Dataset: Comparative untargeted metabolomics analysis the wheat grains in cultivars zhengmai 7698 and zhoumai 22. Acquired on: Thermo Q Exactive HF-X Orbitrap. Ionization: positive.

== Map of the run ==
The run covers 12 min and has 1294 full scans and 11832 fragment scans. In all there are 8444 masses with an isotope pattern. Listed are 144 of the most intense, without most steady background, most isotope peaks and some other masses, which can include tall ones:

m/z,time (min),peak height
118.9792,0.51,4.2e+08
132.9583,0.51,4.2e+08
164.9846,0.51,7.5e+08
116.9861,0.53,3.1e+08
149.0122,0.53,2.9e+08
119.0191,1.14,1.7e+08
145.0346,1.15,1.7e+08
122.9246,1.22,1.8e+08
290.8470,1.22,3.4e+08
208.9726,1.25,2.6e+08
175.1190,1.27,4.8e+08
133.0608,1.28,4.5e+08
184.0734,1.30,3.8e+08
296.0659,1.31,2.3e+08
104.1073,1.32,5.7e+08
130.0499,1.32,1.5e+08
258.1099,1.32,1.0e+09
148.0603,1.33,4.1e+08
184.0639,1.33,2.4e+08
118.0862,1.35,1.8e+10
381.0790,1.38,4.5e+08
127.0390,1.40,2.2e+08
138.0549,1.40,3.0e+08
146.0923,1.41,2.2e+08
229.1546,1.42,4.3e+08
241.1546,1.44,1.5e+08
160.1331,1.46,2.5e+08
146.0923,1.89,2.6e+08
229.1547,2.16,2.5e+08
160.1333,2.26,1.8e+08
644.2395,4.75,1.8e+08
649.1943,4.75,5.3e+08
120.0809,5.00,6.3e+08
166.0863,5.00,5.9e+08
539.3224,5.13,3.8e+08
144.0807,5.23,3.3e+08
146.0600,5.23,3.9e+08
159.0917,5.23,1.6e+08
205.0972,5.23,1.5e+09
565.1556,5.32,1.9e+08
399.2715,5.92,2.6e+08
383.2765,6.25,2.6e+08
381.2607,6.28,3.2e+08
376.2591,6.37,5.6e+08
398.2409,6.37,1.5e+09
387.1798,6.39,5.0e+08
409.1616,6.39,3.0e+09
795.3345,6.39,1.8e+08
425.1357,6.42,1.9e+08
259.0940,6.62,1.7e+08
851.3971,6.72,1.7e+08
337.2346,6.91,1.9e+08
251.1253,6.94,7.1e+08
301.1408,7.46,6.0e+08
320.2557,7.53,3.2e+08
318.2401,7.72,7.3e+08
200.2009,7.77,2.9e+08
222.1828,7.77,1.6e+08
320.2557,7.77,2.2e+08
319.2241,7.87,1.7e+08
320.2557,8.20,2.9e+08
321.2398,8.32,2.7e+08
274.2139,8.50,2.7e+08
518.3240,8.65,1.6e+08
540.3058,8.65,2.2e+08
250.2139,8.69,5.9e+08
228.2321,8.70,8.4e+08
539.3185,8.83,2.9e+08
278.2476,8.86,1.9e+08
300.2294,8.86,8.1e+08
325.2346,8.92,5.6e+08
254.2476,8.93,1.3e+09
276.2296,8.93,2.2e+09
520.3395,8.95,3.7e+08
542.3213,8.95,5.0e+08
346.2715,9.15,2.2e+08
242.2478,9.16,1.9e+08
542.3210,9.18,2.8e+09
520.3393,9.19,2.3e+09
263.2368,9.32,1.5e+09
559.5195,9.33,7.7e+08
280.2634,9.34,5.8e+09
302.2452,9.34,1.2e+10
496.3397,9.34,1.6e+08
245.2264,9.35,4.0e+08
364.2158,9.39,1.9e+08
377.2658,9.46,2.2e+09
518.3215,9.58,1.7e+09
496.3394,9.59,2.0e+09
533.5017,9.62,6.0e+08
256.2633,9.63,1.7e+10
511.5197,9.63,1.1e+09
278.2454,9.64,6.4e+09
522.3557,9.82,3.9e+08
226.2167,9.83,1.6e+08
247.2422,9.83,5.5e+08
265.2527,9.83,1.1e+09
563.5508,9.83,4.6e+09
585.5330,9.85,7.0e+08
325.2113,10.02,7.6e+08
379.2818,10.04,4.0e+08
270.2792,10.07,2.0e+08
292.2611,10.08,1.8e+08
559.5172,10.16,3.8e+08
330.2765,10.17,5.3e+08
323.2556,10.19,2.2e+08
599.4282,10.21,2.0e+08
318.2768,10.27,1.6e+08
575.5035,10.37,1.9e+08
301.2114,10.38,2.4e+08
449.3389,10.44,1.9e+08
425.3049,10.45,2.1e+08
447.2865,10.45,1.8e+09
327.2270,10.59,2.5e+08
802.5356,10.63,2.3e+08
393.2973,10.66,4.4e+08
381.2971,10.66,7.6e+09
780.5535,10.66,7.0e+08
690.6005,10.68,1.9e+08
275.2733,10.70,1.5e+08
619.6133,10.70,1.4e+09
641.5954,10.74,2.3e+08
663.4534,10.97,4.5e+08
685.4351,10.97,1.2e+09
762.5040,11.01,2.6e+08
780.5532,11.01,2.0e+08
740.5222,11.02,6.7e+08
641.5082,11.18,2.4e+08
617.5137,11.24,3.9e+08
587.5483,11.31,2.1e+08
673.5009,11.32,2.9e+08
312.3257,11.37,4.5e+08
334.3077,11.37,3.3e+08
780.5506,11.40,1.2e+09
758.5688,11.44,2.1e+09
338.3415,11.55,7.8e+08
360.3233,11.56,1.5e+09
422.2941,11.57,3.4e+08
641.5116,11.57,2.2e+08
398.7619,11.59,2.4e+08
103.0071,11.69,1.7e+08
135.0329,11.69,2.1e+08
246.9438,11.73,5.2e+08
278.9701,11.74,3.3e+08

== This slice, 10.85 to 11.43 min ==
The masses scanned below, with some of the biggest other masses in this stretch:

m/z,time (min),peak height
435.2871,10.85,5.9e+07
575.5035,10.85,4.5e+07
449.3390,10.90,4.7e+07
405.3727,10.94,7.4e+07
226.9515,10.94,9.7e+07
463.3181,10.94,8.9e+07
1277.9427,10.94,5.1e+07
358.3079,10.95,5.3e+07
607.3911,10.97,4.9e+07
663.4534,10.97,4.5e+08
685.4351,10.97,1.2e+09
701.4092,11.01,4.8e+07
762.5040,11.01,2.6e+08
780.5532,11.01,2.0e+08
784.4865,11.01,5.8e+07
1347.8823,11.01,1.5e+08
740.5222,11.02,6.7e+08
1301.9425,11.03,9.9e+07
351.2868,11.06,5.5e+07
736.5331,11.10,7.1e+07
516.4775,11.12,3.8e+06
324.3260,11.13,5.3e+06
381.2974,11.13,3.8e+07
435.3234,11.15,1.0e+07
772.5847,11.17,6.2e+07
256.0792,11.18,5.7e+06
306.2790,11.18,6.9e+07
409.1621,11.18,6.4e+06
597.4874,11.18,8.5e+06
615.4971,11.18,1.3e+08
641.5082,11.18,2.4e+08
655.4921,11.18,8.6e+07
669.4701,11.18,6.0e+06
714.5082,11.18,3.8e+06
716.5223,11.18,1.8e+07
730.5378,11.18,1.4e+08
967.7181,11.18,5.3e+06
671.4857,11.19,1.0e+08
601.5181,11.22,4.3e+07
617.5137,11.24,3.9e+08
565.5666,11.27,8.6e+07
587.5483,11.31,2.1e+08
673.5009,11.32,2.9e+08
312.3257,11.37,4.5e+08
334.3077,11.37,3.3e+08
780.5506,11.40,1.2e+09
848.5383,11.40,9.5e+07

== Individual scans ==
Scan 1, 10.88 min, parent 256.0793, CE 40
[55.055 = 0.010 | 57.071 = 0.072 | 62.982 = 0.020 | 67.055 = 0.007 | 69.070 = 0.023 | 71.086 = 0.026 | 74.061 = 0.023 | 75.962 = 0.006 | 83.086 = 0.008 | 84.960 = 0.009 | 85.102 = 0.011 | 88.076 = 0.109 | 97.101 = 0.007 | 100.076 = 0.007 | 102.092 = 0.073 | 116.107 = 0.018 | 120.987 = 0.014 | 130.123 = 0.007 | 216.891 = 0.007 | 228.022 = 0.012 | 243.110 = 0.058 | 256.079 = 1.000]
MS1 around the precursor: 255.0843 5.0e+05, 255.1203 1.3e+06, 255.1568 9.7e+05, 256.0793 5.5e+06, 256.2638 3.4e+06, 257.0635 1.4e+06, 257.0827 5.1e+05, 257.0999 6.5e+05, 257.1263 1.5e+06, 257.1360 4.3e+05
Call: Small ions: 102.092 C5H12NO+, 100.076 C5H10NO+, 88.076 C4H10NO+, 74.061 C3H8NO+, 71.086 C5H11+, 69.070 C5H9+, 67.055 C5H7+, 57.071 C4H9+, 55.055 C4H7+. Candidate ion formulas, none certain: C9H15NNaO6+, score 0.44; C15H14NOS+, score 0.30.

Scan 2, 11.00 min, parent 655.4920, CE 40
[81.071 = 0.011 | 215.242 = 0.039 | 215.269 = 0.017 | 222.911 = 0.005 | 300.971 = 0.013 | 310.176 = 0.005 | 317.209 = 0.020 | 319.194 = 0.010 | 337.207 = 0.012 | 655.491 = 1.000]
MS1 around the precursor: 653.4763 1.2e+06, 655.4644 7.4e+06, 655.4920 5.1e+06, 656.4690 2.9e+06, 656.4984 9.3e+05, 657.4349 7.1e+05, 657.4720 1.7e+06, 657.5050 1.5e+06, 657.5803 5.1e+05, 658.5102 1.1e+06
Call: Ion formula probably C39H68NaO6+. This scan alone may not settle the call. The spectrum may be mixed.

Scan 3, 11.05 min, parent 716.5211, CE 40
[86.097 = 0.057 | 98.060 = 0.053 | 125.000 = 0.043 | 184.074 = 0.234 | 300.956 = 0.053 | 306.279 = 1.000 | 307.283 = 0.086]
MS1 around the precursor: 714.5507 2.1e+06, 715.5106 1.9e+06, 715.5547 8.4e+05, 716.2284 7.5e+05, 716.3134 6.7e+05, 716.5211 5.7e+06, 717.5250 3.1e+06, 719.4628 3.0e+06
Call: Ion formula probably C39H75NO8P+. Confidence 0.84. Class: Glycerophospholipids.
Peak assignments:
306.279 = C20H36NO+
184.074 = C5H15NO4P+
125.000 = C2H6O4P+
98.060 = C5H8NO+
86.097 = C5H12N+

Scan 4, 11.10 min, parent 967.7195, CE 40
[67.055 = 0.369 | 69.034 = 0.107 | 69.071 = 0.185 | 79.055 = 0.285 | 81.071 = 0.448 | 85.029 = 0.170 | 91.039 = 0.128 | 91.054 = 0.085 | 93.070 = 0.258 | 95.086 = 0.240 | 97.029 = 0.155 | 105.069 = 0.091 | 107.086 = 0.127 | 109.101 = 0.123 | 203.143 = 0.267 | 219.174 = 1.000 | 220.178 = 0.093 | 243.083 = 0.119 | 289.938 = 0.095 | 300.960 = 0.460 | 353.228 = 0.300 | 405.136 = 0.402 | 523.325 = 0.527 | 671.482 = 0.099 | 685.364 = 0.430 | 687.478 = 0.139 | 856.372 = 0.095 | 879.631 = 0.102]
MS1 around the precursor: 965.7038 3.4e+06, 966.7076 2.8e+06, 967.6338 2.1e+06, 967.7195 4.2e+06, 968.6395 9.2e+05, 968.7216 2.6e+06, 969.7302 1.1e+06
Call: Small ions: 109.101 C8H13+, 107.086 C8H11+, 97.029 C5H5O2+, 95.086 C7H11+, 93.070 C7H9+, 91.054 C7H7+, 91.039 C3H7O3+, 85.029 C4H5O2+, 81.071 C6H9+, 79.055 C6H7+, 69.071 C5H9+, 69.034 C4H5O+, 67.055 C5H7+.

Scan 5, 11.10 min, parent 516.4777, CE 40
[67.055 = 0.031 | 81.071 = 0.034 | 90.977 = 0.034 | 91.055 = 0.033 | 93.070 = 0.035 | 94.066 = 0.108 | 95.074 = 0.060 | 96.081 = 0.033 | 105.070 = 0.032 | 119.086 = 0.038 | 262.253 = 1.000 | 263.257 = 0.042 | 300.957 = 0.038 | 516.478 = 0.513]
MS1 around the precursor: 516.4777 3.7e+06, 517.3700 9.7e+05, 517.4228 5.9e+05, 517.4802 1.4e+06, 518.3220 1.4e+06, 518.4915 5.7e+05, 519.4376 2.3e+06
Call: A weak lead: Cer 34:3;O2, C34H63NO3, [M+H-H2O]+. Confidence 0.53.
Peak assignments:
516.478 = C34H62NO2+ (precursor)
262.253 = C18H32N+
94.066 = C6H8N+

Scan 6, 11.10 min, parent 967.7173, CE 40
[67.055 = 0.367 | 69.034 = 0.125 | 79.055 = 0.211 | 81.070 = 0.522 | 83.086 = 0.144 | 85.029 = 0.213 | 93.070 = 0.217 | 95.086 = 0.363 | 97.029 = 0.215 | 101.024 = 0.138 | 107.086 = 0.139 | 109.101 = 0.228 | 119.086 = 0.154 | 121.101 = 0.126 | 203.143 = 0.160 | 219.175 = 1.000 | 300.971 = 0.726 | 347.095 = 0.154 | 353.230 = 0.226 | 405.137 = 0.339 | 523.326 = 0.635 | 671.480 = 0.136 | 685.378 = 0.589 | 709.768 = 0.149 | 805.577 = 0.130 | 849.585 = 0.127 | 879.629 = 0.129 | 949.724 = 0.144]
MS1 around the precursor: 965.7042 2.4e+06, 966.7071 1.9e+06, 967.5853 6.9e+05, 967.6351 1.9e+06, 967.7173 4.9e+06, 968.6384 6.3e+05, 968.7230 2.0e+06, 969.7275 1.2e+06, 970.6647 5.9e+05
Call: Small ions: 121.101 C9H13+, 119.086 C9H11+, 109.101 C8H13+, 107.086 C8H11+, 101.024 C4H5O3+, 97.029 C5H5O2+, 95.086 C7H11+, 93.070 C7H9+, 85.029 C4H5O2+, 83.086 C6H11+, 81.070 C6H9+, 79.055 C6H7+, 69.034 C4H5O+, 67.055 C5H7+.

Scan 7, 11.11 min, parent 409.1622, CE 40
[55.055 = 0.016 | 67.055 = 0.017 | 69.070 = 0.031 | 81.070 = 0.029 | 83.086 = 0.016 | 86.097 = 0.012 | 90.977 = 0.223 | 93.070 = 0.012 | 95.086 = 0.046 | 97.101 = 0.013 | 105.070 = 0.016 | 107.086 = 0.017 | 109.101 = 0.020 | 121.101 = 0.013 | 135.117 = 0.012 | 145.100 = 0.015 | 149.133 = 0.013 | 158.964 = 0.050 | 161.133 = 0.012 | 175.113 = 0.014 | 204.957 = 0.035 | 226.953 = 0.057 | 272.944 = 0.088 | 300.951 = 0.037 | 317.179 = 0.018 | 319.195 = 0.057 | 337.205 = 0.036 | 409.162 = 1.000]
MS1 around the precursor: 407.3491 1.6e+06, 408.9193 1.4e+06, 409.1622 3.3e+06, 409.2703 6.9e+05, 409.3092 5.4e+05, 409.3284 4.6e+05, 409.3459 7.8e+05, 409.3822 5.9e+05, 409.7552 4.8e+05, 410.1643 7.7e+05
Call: Small ions: 161.133 C12H17+, 149.133 C11H17+, 135.117 C10H15+, 121.101 C9H13+, 109.101 C8H13+, 107.086 C8H11+, 105.070 C8H9+, 97.101 C7H13+, 95.086 C7H11+, 93.070 C7H9+, 86.097 C5H12N+, 83.086 C6H11+, 81.070 C6H9+, 69.070 C5H9+, 67.055 C5H7+, 55.055 C4H7+. The spectrum may be mixed.

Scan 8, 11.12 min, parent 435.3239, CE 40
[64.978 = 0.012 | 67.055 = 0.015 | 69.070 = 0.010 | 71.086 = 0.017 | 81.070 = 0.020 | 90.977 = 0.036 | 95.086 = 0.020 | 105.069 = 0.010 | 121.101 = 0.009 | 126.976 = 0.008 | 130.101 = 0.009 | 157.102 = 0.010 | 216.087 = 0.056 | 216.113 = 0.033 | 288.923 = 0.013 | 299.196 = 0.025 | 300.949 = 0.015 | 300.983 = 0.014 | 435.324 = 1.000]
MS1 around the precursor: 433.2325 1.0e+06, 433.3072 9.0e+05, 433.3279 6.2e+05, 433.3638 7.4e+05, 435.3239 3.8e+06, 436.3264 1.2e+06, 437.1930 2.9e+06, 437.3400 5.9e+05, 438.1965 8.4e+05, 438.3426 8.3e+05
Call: Small ions: 157.102 C12H13+, 121.101 C9H13+, 95.086 C7H11+, 81.070 C6H9+, 71.086 C5H11+, 69.070 C5H9+, 67.055 C5H7+.

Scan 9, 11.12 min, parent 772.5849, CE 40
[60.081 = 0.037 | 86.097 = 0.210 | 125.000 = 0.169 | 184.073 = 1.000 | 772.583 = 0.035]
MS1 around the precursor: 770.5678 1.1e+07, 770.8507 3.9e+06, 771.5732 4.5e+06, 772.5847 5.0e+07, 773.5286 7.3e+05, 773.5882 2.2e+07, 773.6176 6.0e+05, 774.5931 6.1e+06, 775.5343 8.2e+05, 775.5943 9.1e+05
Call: Composition C43H83NO8P+; not identified further. Confidence 0.99. Class: Glycerophospholipids.
Peak assignments:
772.583 = C43H83NO8P+ (precursor)
184.073 = C5H15NO4P+
125.000 = C2H6O4P+
86.097 = C5H12N+

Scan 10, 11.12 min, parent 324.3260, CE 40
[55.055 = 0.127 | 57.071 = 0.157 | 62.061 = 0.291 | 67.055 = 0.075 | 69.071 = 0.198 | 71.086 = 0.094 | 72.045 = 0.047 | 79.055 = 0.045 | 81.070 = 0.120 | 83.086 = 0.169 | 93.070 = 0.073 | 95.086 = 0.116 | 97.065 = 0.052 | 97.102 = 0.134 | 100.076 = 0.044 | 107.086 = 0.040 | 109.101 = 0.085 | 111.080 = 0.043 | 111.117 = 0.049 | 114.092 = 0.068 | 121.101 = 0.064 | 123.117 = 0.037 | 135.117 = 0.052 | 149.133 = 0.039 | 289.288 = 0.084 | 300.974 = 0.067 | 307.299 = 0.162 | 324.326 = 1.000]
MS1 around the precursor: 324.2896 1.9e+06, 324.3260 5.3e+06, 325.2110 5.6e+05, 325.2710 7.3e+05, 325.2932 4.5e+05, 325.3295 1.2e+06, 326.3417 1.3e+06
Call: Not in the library, but it fragments like FA 18:1 amide offset by +42.0470 = +C3H6. Formula C21H41NO, [M+H]+. Likely change: C3H6 more (longer chain). Treat the relationship as a lead only.
Peak assignments:
324.326 = C21H42NO+ (precursor)
307.299 = C21H39O+ loss of NH3
149.133 = C11H17+
135.117 = C10H15+
123.117 = C9H15+
121.101 = C9H13+
114.092 = C6H12NO+
111.117 = C8H15+
111.080 = C7H11O+
109.101 = C8H13+
107.086 = C8H11+
100.076 = C5H10NO+
97.102 = C7H13+
97.065 = C6H9O+
95.086 = C7H11+
93.070 = C7H9+
83.086 = C6H11+
81.070 = C6H9+
79.055 = C6H7+
72.045 = C3H6NO+
71.086 = C5H11+
69.071 = C5H9+
67.055 = C5H7+
57.071 = C4H9+
55.055 = C4H7+

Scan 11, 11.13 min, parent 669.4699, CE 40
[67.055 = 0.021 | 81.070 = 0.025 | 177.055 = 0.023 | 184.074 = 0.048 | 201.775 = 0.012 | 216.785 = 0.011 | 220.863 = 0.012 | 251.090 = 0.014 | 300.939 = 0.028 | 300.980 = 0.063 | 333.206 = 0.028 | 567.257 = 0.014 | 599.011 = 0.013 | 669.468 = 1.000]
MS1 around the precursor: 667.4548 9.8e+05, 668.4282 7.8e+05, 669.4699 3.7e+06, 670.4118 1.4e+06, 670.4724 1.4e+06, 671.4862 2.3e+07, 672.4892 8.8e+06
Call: Small ions: 81.070 C6H9+, 67.055 C5H7+.

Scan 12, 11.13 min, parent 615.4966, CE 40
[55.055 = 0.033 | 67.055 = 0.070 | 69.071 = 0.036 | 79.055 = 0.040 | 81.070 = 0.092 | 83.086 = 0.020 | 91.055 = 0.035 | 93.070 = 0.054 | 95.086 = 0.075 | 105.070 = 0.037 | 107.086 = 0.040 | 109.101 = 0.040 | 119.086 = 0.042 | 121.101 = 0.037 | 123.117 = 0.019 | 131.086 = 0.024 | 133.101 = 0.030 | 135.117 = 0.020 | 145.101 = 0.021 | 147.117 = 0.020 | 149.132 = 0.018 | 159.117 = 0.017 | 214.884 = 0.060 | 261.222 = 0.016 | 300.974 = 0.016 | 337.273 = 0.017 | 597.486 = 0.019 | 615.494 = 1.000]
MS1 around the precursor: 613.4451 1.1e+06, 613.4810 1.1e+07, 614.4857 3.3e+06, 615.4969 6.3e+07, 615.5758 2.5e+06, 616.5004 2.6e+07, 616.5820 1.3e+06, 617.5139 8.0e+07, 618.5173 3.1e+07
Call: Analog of DG 36:6; mass difference +2.0157, +H2. Ion C39H67O5+, neutral C39H66O5. Suggests two more hydrogens (a reduced form). The scaffold is a hypothesis.
Peak assignments:
615.494 = C39H67O5+ (precursor)
261.222 = C18H29O+
159.117 = C12H15+
149.132 = C11H17+
147.117 = C11H15+
145.101 = C11H13+
135.117 = C10H15+
133.101 = C10H13+
131.086 = C10H11+
123.117 = C9H15+
121.101 = C9H13+
119.086 = C9H11+
109.101 = C8H13+
107.086 = C8H11+
105.070 = C8H9+
95.086 = C7H11+
93.070 = C7H9+
91.055 = C7H7+
83.086 = C6H11+
81.070 = C6H9+
79.055 = C6H7+
69.071 = C5H9+
67.055 = C5H7+
55.055 = C4H7+

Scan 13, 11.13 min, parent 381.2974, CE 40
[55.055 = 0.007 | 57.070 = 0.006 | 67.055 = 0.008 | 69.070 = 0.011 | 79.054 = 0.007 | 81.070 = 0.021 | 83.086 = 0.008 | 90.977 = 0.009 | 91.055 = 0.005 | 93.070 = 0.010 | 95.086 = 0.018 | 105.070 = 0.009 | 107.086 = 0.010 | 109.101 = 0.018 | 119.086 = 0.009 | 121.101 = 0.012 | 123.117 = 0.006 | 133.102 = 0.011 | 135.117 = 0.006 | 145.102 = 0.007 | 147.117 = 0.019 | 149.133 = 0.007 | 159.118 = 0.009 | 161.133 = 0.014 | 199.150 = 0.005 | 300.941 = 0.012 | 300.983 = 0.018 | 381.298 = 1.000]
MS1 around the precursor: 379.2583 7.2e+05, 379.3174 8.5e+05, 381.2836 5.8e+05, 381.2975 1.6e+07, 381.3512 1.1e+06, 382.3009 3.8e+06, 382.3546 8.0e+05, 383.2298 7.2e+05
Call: Small ions: 161.133 C12H17+, 159.118 C12H15+, 149.133 C11H17+, 147.117 C11H15+, 145.102 C11H13+, 135.117 C10H15+, 133.102 C10H13+, 123.117 C9H15+, 121.101 C9H13+, 119.086 C9H11+, 109.101 C8H13+, 107.086 C8H11+, 105.070 C8H9+, 95.086 C7H11+, 93.070 C7H9+, 91.055 C7H7+, 83.086 C6H11+, 81.070 C6H9+, 79.054 C6H7+, 69.070 C5H9+, 67.055 C5H7+, 57.070 C4H9+, 55.055 C4H7+. Possible markers: 91.055 (benzyl or tropylium). Candidate ion formulas, none certain: C21H42NaO4+, score 0.15. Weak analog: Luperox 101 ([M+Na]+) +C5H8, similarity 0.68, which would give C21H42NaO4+.

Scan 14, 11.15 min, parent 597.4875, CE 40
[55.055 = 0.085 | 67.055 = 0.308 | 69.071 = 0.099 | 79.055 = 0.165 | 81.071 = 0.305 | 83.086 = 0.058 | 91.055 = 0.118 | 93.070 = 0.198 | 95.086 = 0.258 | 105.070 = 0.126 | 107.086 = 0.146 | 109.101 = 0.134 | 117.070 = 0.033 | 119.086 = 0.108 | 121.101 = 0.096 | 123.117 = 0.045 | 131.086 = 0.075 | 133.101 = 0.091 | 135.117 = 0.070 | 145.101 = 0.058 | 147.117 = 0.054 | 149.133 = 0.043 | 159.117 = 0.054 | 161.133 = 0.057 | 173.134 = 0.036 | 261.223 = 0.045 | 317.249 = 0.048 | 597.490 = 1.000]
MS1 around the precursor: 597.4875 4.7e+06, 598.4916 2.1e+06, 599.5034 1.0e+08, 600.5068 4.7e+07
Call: Composition C39H65O4+; not identified further. This ion alone may not settle the call. Confidence 0.94.
Peak assignments:
597.490 = C39H65O4+ (precursor)
317.249 = C21H33O2+
173.134 = C13H17+
161.133 = C12H17+
159.117 = C12H15+
149.133 = C11H17+
147.117 = C11H15+
145.101 = C11H13+
135.117 = C10H15+
133.101 = C10H13+
131.086 = C10H11+
123.117 = C9H15+
121.101 = C9H13+
119.086 = C9H11+
117.070 = C9H9+
109.101 = C8H13+
107.086 = C8H11+
105.070 = C8H9+
95.086 = C7H11+
93.070 = C7H9+
91.055 = C7H7+
83.086 = C6H11+
81.071 = C6H9+
79.055 = C6H7+
69.071 = C5H9+
67.055 = C5H7+
55.055 = C4H7+

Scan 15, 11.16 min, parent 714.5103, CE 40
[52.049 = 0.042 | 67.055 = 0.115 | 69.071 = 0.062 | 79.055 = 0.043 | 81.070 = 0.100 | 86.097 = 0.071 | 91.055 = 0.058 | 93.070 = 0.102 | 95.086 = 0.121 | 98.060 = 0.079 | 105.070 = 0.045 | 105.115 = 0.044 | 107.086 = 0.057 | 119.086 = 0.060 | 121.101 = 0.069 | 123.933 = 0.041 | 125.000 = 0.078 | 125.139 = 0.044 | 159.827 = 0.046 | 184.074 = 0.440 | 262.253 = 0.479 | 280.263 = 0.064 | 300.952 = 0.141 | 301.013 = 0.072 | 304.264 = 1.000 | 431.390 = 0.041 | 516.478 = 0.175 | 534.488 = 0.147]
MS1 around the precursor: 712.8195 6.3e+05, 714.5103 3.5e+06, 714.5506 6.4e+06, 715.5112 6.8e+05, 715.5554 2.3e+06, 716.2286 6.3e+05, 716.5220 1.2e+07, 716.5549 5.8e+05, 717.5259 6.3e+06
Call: Candidate ion formulas, none certain: C46H68NO5+, score 0.50. If C46H68NO5+: fragments: 516.478 C34H62NO2+, 431.390 C29H51O2+, 304.264 C20H34NO+, 262.253 C18H32N+, 121.101 C9H13+, 119.086 C9H11+, 107.086 C8H11+, 105.070 C8H9+, 98.060 C5H8NO+, 95.086 C7H11+, 93.070 C7H9+, 91.055 C7H7+, 86.097 C5H12N+, 81.070 C6H9+, 79.055 C6H7+, 69.071 C5H9+, 67.055 C5H7+. The spectrum may be mixed.

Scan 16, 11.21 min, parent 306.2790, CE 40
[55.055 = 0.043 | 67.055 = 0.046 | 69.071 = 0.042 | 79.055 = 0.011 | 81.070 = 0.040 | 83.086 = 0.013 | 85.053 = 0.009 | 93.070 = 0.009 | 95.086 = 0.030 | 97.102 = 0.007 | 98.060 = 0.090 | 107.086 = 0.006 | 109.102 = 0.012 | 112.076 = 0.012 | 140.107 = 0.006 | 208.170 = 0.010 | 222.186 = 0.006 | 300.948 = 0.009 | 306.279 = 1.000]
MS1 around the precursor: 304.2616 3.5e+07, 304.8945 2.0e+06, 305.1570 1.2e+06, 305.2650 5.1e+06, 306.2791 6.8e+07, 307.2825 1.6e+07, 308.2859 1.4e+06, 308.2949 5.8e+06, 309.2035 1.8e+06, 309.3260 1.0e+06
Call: Composition C20H36NO+; not identified further. Confidence 0.99.
Peak assignments:
306.279 = C20H36NO+ (precursor)
222.186 = C14H24NO+ loss of C6H12
208.170 = C13H22NO+ loss of C7H14
140.107 = C8H14NO+
112.076 = C6H10NO+
109.102 = C8H13+
107.086 = C8H11+
98.060 = C5H8NO+
97.102 = C7H13+
95.086 = C7H11+
93.070 = C7H9+
83.086 = C6H11+
81.070 = C6H9+
79.055 = C6H7+
69.071 = C5H9+
67.055 = C5H7+
55.055 = C4H7+

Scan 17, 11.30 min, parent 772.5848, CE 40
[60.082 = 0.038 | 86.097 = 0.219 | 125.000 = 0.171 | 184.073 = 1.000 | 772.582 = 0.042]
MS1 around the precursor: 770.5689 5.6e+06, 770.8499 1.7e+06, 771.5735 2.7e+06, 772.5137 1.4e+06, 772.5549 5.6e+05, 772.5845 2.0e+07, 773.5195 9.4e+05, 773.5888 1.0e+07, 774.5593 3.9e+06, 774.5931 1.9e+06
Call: Composition C43H83NO8P+; not identified further. Confidence 0.99. Class: Glycerophospholipids.
Peak assignments:
772.582 = C43H83NO8P+ (precursor)
184.073 = C5H15NO4P+
125.000 = C2H6O4P+
86.097 = C5H12N+

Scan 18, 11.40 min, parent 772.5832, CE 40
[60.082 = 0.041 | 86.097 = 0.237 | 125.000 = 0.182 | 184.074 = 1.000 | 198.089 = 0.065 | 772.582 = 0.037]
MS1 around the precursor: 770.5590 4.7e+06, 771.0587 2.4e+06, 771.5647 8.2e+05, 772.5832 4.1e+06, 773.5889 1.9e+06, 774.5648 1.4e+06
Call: Composition C43H83NO8P+; not identified further. Confidence 0.99. Class: Glycerophospholipids.
Peak assignments:
772.582 = C43H83NO8P+ (precursor)
198.089 = C6H17NO4P+
184.074 = C5H15NO4P+
125.000 = C2H6O4P+
86.097 = C5H12N+
60.082 = C3H10N+

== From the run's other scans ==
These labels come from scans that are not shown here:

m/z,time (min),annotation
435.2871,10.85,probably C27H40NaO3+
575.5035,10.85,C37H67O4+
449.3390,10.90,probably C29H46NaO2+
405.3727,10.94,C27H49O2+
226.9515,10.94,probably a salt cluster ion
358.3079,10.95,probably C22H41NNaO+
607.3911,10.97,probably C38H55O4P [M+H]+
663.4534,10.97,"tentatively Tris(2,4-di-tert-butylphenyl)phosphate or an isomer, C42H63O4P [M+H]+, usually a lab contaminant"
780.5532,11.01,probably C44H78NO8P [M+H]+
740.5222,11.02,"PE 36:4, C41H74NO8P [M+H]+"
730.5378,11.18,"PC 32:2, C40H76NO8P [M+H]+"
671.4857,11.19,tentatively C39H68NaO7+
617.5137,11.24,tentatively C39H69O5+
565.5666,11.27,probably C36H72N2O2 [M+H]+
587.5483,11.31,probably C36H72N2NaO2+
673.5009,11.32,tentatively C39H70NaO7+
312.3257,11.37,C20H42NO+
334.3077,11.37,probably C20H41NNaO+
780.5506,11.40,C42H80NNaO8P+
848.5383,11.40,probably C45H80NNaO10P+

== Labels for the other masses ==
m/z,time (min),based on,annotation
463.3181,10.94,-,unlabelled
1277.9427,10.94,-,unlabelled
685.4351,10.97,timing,"probably [M+Na]+ of the molecule that gives 663.4534 (tentatively Tris(2,4-di-tert-butylphenyl)phosphate or an isomer), usually a lab contaminant"
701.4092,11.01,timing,"probably [M+K]+ of the molecule that gives 663.4534 (tentatively Tris(2,4-di-tert-butylphenyl)phosphate or an isomer), usually a lab contaminant"
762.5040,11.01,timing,probably [M+Na]+ of the molecule that gives 740.5222 (PE 36:4)
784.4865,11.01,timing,probably [M+2Na-H]+ of the molecule that gives 740.5222 (PE 36:4)
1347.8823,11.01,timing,"probably [2M+Na]+ of the molecule that gives 663.4534 (tentatively Tris(2,4-di-tert-butylphenyl)phosphate or an isomer), usually a lab contaminant"
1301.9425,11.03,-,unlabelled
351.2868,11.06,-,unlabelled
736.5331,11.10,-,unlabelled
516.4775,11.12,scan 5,"tentatively Cer 34:3;O2, C34H63NO3 [M+H-H2O]+"
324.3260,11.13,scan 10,probably C21H41NO [M+H]+
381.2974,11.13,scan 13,unlabelled
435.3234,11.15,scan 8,unlabelled
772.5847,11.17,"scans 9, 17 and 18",C43H83NO8P+
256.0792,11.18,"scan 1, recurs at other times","unlabelled (perhaps background, or a peak's tail)"
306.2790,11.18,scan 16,C20H36NO+
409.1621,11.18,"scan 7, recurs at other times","unlabelled (perhaps background, or a peak's tail)"
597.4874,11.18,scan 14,probably C39H65O4+
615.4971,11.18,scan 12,C39H67O5+
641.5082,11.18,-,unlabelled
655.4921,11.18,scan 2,tentatively C39H68NaO6+ (the spectrum may be mixed)
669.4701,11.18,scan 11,unlabelled
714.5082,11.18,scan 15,unlabelled
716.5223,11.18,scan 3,tentatively C39H75NO8P+
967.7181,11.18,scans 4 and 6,unlabelled
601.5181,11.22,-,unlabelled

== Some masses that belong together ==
- At 10.97 min, 4 masses probably come from one molecule, tentatively Tris(2,4-di-tert-butylphenyl)phosphate or an isomer (C42H63O4P), usually a lab contaminant: 663.4534 [M+H]+, 685.4351 [M+Na]+, 701.4092 [M+K]+ and 1347.8823 [2M+Na]+.
- At 11.02 min, 3 masses probably come from one molecule, PE 36:4 (C41H74NO8P): 740.5222 [M+H]+, 762.5040 [M+Na]+ and 784.4865 [M+2Na-H]+.